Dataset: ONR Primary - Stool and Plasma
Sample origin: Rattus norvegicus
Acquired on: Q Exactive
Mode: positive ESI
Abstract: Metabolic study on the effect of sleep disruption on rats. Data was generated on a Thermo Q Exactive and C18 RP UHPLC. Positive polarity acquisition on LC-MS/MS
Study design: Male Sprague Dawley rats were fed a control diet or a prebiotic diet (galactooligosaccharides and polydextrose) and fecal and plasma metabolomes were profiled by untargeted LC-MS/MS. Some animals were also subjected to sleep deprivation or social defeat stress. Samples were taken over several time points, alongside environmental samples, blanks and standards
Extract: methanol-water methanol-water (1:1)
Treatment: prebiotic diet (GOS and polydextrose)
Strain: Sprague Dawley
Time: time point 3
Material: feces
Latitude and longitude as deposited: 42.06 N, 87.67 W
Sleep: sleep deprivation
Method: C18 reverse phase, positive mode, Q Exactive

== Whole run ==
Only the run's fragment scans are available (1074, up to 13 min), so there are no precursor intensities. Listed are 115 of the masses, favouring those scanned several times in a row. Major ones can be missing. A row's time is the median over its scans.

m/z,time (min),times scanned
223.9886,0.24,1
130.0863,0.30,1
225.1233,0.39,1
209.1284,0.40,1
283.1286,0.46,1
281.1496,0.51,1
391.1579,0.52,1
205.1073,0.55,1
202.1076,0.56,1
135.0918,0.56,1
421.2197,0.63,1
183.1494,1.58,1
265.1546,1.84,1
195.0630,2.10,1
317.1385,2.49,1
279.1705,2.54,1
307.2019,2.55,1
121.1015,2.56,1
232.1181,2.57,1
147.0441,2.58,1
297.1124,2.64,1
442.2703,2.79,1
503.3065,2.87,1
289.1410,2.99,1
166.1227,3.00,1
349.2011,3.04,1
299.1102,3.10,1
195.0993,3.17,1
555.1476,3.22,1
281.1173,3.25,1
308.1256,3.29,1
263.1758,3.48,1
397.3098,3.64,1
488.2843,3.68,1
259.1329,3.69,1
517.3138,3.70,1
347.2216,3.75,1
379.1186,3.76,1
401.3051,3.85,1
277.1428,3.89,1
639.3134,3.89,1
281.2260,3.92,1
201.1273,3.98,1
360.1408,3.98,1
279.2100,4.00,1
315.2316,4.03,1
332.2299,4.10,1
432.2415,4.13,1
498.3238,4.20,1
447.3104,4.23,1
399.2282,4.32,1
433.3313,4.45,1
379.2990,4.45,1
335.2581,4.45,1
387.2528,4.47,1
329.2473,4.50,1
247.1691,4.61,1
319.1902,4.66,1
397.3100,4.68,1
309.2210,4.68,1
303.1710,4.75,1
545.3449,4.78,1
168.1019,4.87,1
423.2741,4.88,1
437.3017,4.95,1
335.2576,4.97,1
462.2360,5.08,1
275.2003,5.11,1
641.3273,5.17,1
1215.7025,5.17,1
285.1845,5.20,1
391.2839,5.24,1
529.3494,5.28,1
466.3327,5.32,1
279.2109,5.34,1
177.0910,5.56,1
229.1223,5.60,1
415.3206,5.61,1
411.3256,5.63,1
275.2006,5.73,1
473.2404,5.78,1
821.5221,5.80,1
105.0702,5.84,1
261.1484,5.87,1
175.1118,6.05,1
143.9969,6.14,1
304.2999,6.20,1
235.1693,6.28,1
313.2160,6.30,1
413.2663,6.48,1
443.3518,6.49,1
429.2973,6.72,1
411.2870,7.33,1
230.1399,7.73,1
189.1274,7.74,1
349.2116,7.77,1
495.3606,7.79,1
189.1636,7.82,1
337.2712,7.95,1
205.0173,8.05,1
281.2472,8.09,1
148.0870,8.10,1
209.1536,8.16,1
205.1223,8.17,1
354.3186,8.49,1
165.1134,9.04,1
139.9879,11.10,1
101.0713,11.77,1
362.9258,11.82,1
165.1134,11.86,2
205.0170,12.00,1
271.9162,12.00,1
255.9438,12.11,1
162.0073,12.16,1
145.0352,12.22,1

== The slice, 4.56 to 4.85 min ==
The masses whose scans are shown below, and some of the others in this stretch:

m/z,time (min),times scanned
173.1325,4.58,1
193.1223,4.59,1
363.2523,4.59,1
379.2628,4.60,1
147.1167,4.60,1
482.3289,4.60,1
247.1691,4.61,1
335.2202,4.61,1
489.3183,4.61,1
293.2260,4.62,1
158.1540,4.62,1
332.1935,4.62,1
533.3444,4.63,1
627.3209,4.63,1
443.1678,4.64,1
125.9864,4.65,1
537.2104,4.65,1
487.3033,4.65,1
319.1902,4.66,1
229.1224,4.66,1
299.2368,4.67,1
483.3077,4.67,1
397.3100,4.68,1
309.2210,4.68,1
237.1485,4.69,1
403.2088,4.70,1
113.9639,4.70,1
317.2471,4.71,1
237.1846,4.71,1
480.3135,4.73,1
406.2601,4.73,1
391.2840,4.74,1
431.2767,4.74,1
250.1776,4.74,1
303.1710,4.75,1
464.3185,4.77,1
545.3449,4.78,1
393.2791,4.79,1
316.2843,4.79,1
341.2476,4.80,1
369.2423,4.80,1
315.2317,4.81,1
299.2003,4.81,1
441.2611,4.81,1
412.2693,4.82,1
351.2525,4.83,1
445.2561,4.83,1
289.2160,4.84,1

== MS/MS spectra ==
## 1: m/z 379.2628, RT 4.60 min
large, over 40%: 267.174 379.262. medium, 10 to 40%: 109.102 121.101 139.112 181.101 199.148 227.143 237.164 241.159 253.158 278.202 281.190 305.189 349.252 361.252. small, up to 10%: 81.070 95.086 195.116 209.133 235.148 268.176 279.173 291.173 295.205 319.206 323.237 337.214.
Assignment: Neutral losses: H2O to 361.252, CH2O to 349.252. Low-mass fragments fit 139.112 C9H15O+, 121.101 C9H13+, 109.102 C8H13+, 95.086 C7H11+, 81.070 C6H9+. Formula: undetermined. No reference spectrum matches.

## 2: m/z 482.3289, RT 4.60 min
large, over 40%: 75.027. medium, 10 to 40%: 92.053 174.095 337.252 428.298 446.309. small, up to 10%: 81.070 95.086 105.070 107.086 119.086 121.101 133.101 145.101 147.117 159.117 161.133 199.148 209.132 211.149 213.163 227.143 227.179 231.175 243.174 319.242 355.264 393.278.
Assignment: [M+H]+ of C27H47NO4S; a weak lead is CSCCNC(=O)CCC(C)C1CCC2C3C(O)CC4CC(O)CCC4(C)C3CC(O)C12C or something close to it. Likely class: Steroids and steroid derivatives.
Fragment ions: 75.027: C3H7S+; 81.070: C6H9+; 92.053: C3H10NS+; 95.086: C7H11+; 105.070: C8H9+; 107.086: C8H11+; 119.086: C9H11+; 121.101: C9H13+; 133.101: C10H13+; 145.101: C11H13+; 147.117: C11H15+; 159.117: C12H15+; 161.133: C12H17+; 174.095: C8H16NOS+; 199.148: C15H19+; 209.132: C16H17+; 211.149: C16H19+; 227.143: C16H19O+; 227.179: C17H23+; 231.175: C16H23O+; 243.174: C17H23O+; 319.242: C24H31+; 337.252: C24H33O+; 355.264: C24H35O2+; 428.298: C27H42NOS+ (3 H2O lost); 446.309: C27H44NO2S+ (2 H2O lost)
Possible structures for C27H47NO4S [M+H]+ (probability): CSCCNC(=O)CCC(C)C1CCC2C3C(O)CC4CC(O)CCC4(C)C3CC(O)C12C: 0.37; CSCCNC(=O)CCC(C)C1CCC2C3C(O)C(O)C4CC(O)CCC4(C)C3CCC12C: 0.14; CSCCNC(=O)CCC(C)C1C(O)CC2C3C(O)CC4CC(O)CCC4(C)C3CCC21C (in silico): 0.03; something else: 0.46

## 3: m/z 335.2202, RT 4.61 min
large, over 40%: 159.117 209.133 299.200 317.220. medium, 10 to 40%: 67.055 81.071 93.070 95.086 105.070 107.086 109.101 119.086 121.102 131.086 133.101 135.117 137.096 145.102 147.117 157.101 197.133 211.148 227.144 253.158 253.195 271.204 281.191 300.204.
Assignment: Ion C20H31O4+, likely [M+H]+ of C20H30O4; structure open.
Fragment ions: 67.055: C5H7+; 81.071: C6H9+; 93.070: C7H9+; 95.086: C7H11+; 105.070: C8H9+; 107.086: C8H11+; 109.101: C8H13+; 119.086: C9H11+; 121.102: C9H13+; 131.086: C10H11+; 133.101: C10H13+; 135.117: C10H15+; 137.096: C9H13O+; 145.102: C11H13+; 147.117: C11H15+; 157.101: C12H13+; 159.117: C12H15+; 253.158: C18H21O+; 253.195: C19H25+; 281.191: C20H25O+ (3 H2O lost); 299.200: C20H27O2+ (2 H2O lost)

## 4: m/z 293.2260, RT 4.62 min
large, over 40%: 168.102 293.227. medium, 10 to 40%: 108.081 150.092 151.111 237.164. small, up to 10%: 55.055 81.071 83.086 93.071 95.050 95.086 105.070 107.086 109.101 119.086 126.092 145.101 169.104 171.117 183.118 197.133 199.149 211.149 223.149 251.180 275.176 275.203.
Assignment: Best ion formula, uncertain: C22H29+. Another ion of the same compound would help confirm this. Some main peaks are unassigned, so the spectrum may be mixed.

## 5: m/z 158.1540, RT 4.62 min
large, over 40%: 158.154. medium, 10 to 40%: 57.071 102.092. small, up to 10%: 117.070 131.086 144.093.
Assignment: Ion C9H20NO+, likely [M+H]+ of C9H19NO; structure open. This scan alone may not settle the call.
Fragment ions: 57.071: C4H9+; 102.092: C5H12NO+ (C4H8 lost); 158.154: precursor

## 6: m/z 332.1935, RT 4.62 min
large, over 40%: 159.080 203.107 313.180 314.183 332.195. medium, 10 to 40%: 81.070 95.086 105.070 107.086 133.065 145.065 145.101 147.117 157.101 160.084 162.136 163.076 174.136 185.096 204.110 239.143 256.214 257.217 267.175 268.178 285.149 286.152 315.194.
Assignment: [M+H]+ of C20H26O4; a weak lead is 15-Hydroxy-7-oxodehydroabietic acid, CC(C)(O)c1ccc2c(c1)C(=O)CC1C(C)(C(=O)O)CCCC21C or something close to it. Likely class: Prenol lipids. What was isolated is the M+1 isotope of that ion.

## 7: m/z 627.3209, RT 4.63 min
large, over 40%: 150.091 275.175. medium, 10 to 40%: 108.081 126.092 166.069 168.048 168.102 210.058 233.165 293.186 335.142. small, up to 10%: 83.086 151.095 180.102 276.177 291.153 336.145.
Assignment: Best ion formula, uncertain: C33H47N4O6S+.
Fragment ions: 83.086: C6H11+; 108.081: C7H10N+; 126.092: C7H12NO+; 150.091: C9H12NO+; 166.069: C9H12NS+; 168.048: C8H10NOS+; 168.102: C9H14NO2+; 180.102: C10H14NO2+; 210.058: C10H12NO2S+; 233.165: C14H21N2O+; 275.175: C16H23N2O2+; 291.153: C16H23N2OS+; 293.186: C16H25N2O3+

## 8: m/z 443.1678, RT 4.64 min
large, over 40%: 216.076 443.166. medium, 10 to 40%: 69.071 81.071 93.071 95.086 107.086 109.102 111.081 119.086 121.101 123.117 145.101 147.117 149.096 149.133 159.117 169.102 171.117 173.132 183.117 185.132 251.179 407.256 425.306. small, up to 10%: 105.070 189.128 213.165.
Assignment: Best ion formula, uncertain: C22H28NaO8+.
Fragment ions: 69.071: C5H9+; 81.071: C6H9+; 93.071: C7H9+; 95.086: C7H11+; 105.070: C8H9+; 107.086: C8H11+; 109.102: C8H13+; 111.081: C7H11O+; 119.086: C9H11+; 121.101: C9H13+; 123.117: C9H15+; 145.101: C11H13+; 147.117: C11H15+; 149.096: C10H13O+; 149.133: C11H17+; 159.117: C12H15+; 169.102: C13H13+; 171.117: C13H15+; 183.117: C14H15+; 185.132: C14H17+; 189.128: C13H17O+; 213.165: C16H21+; 216.076: C11H13NaO3+•; 443.166: precursor

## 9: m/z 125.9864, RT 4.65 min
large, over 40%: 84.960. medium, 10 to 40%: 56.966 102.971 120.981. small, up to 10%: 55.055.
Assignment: Reads as calcium adduct ion (CaC3H4NO2+).

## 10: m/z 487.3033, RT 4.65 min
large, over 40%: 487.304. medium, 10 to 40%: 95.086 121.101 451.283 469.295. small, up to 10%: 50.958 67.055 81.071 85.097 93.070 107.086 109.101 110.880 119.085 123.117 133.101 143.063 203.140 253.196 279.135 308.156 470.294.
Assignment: Ion C27H44NaO6+, likely [M+Na]+ of C27H44O6; structure open. Likely class: Steroids and steroid derivatives.
Fragment ions: 67.055: C5H7+; 81.071: C6H9+; 93.070: C7H9+; 95.086: C7H11+; 107.086: C8H11+; 109.101: C8H13+; 119.085: C9H11+; 121.101: C9H13+; 123.117: C9H15+; 133.101: C10H13+; 203.140: C12H20NaO+; 253.196: C19H25+; 487.304: precursor

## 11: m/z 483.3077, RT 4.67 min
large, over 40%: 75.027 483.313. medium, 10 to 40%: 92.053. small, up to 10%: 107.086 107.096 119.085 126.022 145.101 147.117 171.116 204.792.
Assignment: Low-mass fragments fit 147.117 C11H15+, 107.086 C8H11+. Formula: undetermined. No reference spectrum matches.

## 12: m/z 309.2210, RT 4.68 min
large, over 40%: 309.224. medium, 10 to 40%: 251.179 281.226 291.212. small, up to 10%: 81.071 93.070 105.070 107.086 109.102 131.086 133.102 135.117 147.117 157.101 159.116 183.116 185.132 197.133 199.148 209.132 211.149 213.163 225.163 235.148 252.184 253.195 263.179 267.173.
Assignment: Neutral losses: H2O to 291.212, CO to 281.226, C2H6O to 263.179. Low-mass fragments fit 157.101 C12H13+, 147.117 C11H15+, 135.117 C10H15+, 133.102 C10H13+, 131.086 C10H11+, 109.102 C8H13+, 107.086 C8H11+, 105.070 C8H9+, 93.070 C7H9+. Formula: undetermined. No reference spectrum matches.

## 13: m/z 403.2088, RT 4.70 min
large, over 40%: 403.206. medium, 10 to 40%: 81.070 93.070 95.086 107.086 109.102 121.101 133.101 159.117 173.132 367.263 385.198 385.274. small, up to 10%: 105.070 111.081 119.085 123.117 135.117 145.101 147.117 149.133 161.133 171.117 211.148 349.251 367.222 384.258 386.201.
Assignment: Low-mass fragments fit 173.132 C13H17+, 171.117 C13H15+, 161.133 C12H17+, 159.117 C12H15+, 149.133 C11H17+, 147.117 C11H15+, 145.101 C11H13+, 135.117 C10H15+, 133.101 C10H13+, 123.117 C9H15+, 121.101 C9H13+, 119.085 C9H11+, 111.081 C7H11O+, 109.102 C8H13+, 107.086 C8H11+, 105.070 C8H9+, 95.086 C7H11+, 93.070 C7H9+, 81.070 C6H9+. Formula: undetermined. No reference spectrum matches.

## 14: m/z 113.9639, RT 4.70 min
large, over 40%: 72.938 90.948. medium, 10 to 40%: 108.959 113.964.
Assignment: Reads as iron adduct ion (FeC2H4NO+).

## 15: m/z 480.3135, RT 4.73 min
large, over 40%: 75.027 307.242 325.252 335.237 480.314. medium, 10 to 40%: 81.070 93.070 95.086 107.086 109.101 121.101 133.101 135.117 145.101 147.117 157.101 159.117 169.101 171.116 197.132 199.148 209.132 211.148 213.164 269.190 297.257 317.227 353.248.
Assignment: Ion C27H46NO4S+, likely [M+H]+ of C27H45NO4S; structure open. Likely class: Steroids and steroid derivatives.
Fragment ions: 75.027: C3H7S+; 81.070: C6H9+; 93.070: C7H9+; 95.086: C7H11+; 107.086: C8H11+; 109.101: C8H13+; 121.101: C9H13+; 133.101: C10H13+; 135.117: C10H15+; 145.101: C11H13+; 147.117: C11H15+; 157.101: C12H13+; 159.117: C12H15+; 169.101: C13H13+; 171.116: C13H15+; 197.132: C15H17+; 199.148: C15H19+; 209.132: C16H17+; 211.148: C16H19+; 213.164: C16H21+; 269.190: C19H25O+; 317.227: C24H29+; 325.252: C23H33O+; 335.237: C24H31O+; 353.248: C24H33O2+; 480.314: precursor
Possible structures for C27H45NO4S [M+H]+ (probability): CSCCNC(=O)C=CC(C)C1CCC2C3C(O)C(O)C4CC(O)CCC4(C)C3CCC12C (in silico): 0.11; CSCCNC(=O)CC=C(C)C1CCC2C3C(O)CC4CC(O)CCC4(C)C3CC(O)C12C (in silico): 0.04; something else: 0.85

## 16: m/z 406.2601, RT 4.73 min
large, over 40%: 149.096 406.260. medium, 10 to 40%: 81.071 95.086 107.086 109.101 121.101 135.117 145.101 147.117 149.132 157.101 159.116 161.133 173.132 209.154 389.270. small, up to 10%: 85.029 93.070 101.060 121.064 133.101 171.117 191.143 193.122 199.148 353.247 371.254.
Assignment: Low-mass fragments fit 173.132 C13H17+, 171.117 C13H15+, 161.133 C12H17+, 157.101 C12H13+, 149.132 C11H17+, 149.096 C10H13O+, 147.117 C11H15+, 145.101 C11H13+, 135.117 C10H15+, 133.101 C10H13+, 121.101 C9H13+, 109.101 C8H13+, 107.086 C8H11+, 101.060 C5H9O2+, 95.086 C7H11+, 93.070 C7H9+, 85.029 C4H5O2+, 81.071 C6H9+. Formula: undetermined. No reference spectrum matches.

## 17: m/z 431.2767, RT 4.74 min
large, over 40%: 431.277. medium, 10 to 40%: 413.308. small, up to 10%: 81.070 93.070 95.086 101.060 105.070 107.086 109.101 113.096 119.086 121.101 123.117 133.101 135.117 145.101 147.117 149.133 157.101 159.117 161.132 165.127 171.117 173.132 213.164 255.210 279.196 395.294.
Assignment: Ion C24H40NaO5+, likely [M+Na]+ of C24H40O5; structure open. Likely class: Steroids and steroid derivatives.
Fragment ions: 81.070: C6H9+; 93.070: C7H9+; 95.086: C7H11+; 101.060: C5H9O2+; 105.070: C8H9+; 107.086: C8H11+; 109.101: C8H13+; 113.096: C7H13O+; 119.086: C9H11+; 121.101: C9H13+; 123.117: C9H15+; 133.101: C10H13+; 135.117: C10H15+; 145.101: C11H13+; 147.117: C11H15+; 149.133: C11H17+; 157.101: C12H13+; 159.117: C12H15+; 161.132: C12H17+; 165.127: C11H17O+; 171.117: C13H15+; 173.132: C13H17+; 213.164: C16H21+; 279.196: C17H27O3+; 431.277: precursor
Possible structures for C24H40O5 [M+Na]+ (probability): cholic acid, CC(CCC(=O)O)C1CCC2C3C(O)CC4CC(O)CCC4(C)C3CC(O)C12C: 0.22; CC(C(=O)OCCO)C1CCC2C3C(O)CC4CC(O)CCC4(C)C3CCC12C: 0.05; 3alpha,11beta,12beta-Trihydroxy-5beta-cholan-24-oic Acid, CC(CCC(=O)O)C1CCC2C3CCC4CC(O)CCC4(C)C3C(O)C(O)C12C: 0.04; 6a,12a-Dihydroxylithocholic acid, CC(CCC(=O)O)C1CCC2C3CC(O)C4CC(O)CCC4(C)C3CC(O)C12C: 0.04; 1,3,12-Trihydroxycholan-24-oic acid, CC(CCC(=O)O)C1CCC2C3CCC4CC(O)CC(O)C4(C)C3CC(O)C12C: 0.03; something else: 0.62

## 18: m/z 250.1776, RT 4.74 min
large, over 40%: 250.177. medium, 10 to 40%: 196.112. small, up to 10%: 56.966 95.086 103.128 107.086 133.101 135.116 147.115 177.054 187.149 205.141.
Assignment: The ion is C13H25NNaO2+. Another ion of the same compound would help confirm this.

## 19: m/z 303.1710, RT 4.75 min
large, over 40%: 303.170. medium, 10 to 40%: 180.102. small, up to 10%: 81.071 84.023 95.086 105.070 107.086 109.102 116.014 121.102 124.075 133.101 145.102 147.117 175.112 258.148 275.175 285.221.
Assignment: Ion C17H23N2O3+, likely [M+H]+ of C17H22N2O3; structure open. This scan alone may not settle the call.
Fragment ions: 81.071: C6H9+; 95.086: C7H11+; 105.070: C8H9+; 107.086: C8H11+; 109.102: C8H13+; 121.102: C9H13+; 124.075: C7H10NO+; 133.101: C10H13+; 145.102: C11H13+; 147.117: C11H15+; 175.112: C12H15O+; 180.102: C10H14NO2+; 303.170: precursor

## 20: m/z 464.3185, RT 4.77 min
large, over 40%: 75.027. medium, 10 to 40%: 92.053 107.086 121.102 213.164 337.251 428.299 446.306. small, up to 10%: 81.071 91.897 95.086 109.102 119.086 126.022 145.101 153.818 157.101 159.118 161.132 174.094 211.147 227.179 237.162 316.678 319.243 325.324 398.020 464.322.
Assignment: Tentatively CSCCNC(=O)CCC(C)C1CCC2C3C(O)CC4CC(O)CCC4(C)C3CC(O)C12C (C27H47NO4S, [M+H-H2O]+). Likely class: Steroids and steroid derivatives.
Fragment ions: 75.027: C3H7S+; 81.071: C6H9+; 92.053: C3H10NS+; 95.086: C7H11+; 107.086: C8H11+; 109.102: C8H13+; 119.086: C9H11+; 121.102: C9H13+; 126.022: C2H8NO3S+; 145.101: C11H13+; 157.101: C12H13+; 159.118: C12H15+; 161.132: C12H17+; 174.094: C8H16NOS+; 213.164: C16H21+; 227.179: C17H23+; 319.243: C24H31+; 428.299: C27H42NOS+ (2 H2O lost); 464.322: precursor
Possible structures for C27H47NO4S [M+H-H2O]+ (probability): CSCCNC(=O)CCC(C)C1CCC2C3C(O)CC4CC(O)CCC4(C)C3CC(O)C12C: 0.56; CSCCNC(=O)CCC(C)C1CCC2C3C(O)C(O)C4CC(O)CCC4(C)C3CCC12C: 0.09; something else: 0.35

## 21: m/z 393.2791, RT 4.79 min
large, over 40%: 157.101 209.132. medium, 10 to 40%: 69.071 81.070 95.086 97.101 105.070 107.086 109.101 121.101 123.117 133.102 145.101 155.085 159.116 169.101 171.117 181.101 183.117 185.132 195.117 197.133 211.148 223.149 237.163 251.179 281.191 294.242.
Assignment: Low-mass fragments fit 171.117 C13H15+, 169.101 C13H13+, 157.101 C12H13+, 155.085 C12H11+, 145.101 C11H13+, 133.102 C10H13+, 123.117 C9H15+, 121.101 C9H13+, 109.101 C8H13+, 107.086 C8H11+, 105.070 C8H9+, 97.101 C7H13+, 95.086 C7H11+, 81.070 C6H9+. Formula: undetermined. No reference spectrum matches.

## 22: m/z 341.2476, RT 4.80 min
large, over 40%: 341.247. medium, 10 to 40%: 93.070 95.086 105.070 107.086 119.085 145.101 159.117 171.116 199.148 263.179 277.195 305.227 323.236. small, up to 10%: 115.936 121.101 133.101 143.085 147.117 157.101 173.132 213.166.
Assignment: The ion is C23H33O2+. Likely class: Steroids and steroid derivatives.
Fragment ions: 93.070: C7H9+; 95.086: C7H11+; 105.070: C8H9+; 107.086: C8H11+; 119.085: C9H11+; 121.101: C9H13+; 133.101: C10H13+; 143.085: C11H11+; 145.101: C11H13+; 147.117: C11H15+; 157.101: C12H13+; 159.117: C12H15+; 171.116: C13H15+; 173.132: C13H17+; 199.148: C15H19+; 263.179: C20H23+; 277.195: C21H25+; 305.227: C23H29+ (2 H2O lost); 341.247: precursor
Possible structures for C23H36O4 [M+H-2H2O]+ (probability): Nor-3k, 7a-COOH, CC(CC(=O)O)C1CCC2C3C(O)CC4CC(=O)CCC4(C)C3CCC12C: 0.27; CC(CC(=O)O)C1CCC2C3CC(O)C4CC(=O)CCC4(C)C3CCC12C: 0.10; CC12CCC3C(C(=O)CC4CC(O)CCC43C)C1CCC2CCCC(=O)O: 0.04; something else: 0.59

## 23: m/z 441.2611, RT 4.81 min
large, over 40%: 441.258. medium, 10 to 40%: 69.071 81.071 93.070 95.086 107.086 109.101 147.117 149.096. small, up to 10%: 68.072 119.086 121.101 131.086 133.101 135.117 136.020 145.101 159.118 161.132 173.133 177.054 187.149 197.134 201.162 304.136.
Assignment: Low-mass fragments fit 173.133 C13H17+, 161.132 C12H17+, 149.096 C10H13O+, 147.117 C11H15+, 145.101 C11H13+, 135.117 C10H15+, 133.101 C10H13+, 121.101 C9H13+, 119.086 C9H11+, 109.101 C8H13+, 107.086 C8H11+, 95.086 C7H11+, 93.070 C7H9+. Formula: undetermined. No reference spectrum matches.

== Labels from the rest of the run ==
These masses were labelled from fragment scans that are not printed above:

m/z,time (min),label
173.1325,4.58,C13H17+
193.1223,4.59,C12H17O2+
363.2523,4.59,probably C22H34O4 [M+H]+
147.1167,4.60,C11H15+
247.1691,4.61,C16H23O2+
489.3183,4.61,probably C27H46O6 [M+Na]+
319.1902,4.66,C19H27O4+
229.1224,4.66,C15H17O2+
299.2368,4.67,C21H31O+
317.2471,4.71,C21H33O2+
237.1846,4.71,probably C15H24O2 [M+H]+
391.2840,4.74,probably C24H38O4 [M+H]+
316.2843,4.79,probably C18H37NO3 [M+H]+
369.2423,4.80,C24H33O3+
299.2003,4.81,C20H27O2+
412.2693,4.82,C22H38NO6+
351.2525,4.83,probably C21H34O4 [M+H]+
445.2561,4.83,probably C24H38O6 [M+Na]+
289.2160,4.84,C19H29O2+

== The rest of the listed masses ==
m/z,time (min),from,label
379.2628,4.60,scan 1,unassigned
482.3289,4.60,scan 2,"tentatively CSCCNC(=O)CCC(C)C1CCC2C3C(O)CC4CC(O)CCC4(C)C3CC(O)C12C or an isomer, C27H47NO4S [M+H]+"
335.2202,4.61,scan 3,probably C20H30O4 [M+H]+
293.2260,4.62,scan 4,tentatively C22H29+ (the spectrum may be mixed)
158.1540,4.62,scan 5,probably C9H19NO [M+H]+
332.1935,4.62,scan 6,perhaps an isotope peak of C20H27O4+
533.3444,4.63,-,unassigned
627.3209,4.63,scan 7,tentatively C33H47N4O6S+
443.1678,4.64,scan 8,tentatively C22H28NaO8+
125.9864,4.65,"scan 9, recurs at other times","probably a calcium adduct ion (perhaps background, or a peak's tail)"
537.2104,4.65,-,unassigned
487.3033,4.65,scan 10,probably C27H44O6 [M+Na]+
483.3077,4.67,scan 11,unassigned
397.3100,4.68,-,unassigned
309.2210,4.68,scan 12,unassigned
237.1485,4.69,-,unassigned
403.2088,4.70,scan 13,unassigned
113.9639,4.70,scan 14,probably an iron adduct ion
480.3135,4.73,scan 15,probably C27H45NO4S [M+H]+
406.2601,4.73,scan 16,unassigned
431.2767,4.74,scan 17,probably C24H40O5 [M+Na]+
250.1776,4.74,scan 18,probably C13H25NNaO2+
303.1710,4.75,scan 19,probably C17H22N2O3 [M+H]+
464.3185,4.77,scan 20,"tentatively CSCCNC(=O)CCC(C)C1CCC2C3C(O)CC4CC(O)CCC4(C)C3CC(O)C12C, C27H47NO4S [M+H-H2O]+"
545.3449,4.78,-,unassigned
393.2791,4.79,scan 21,unassigned
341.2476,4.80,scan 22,C23H33O2+
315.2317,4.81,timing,probably [M+H-2H2O]+ of the molecule that gives 351.2525 (C21H34O4)
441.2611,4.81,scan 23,unassigned

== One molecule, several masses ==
- At 4.83 min, 2 masses probably come from one molecule, C21H34O4: 351.2525 [M+H]+ and 315.2317 [M+H-2H2O]+.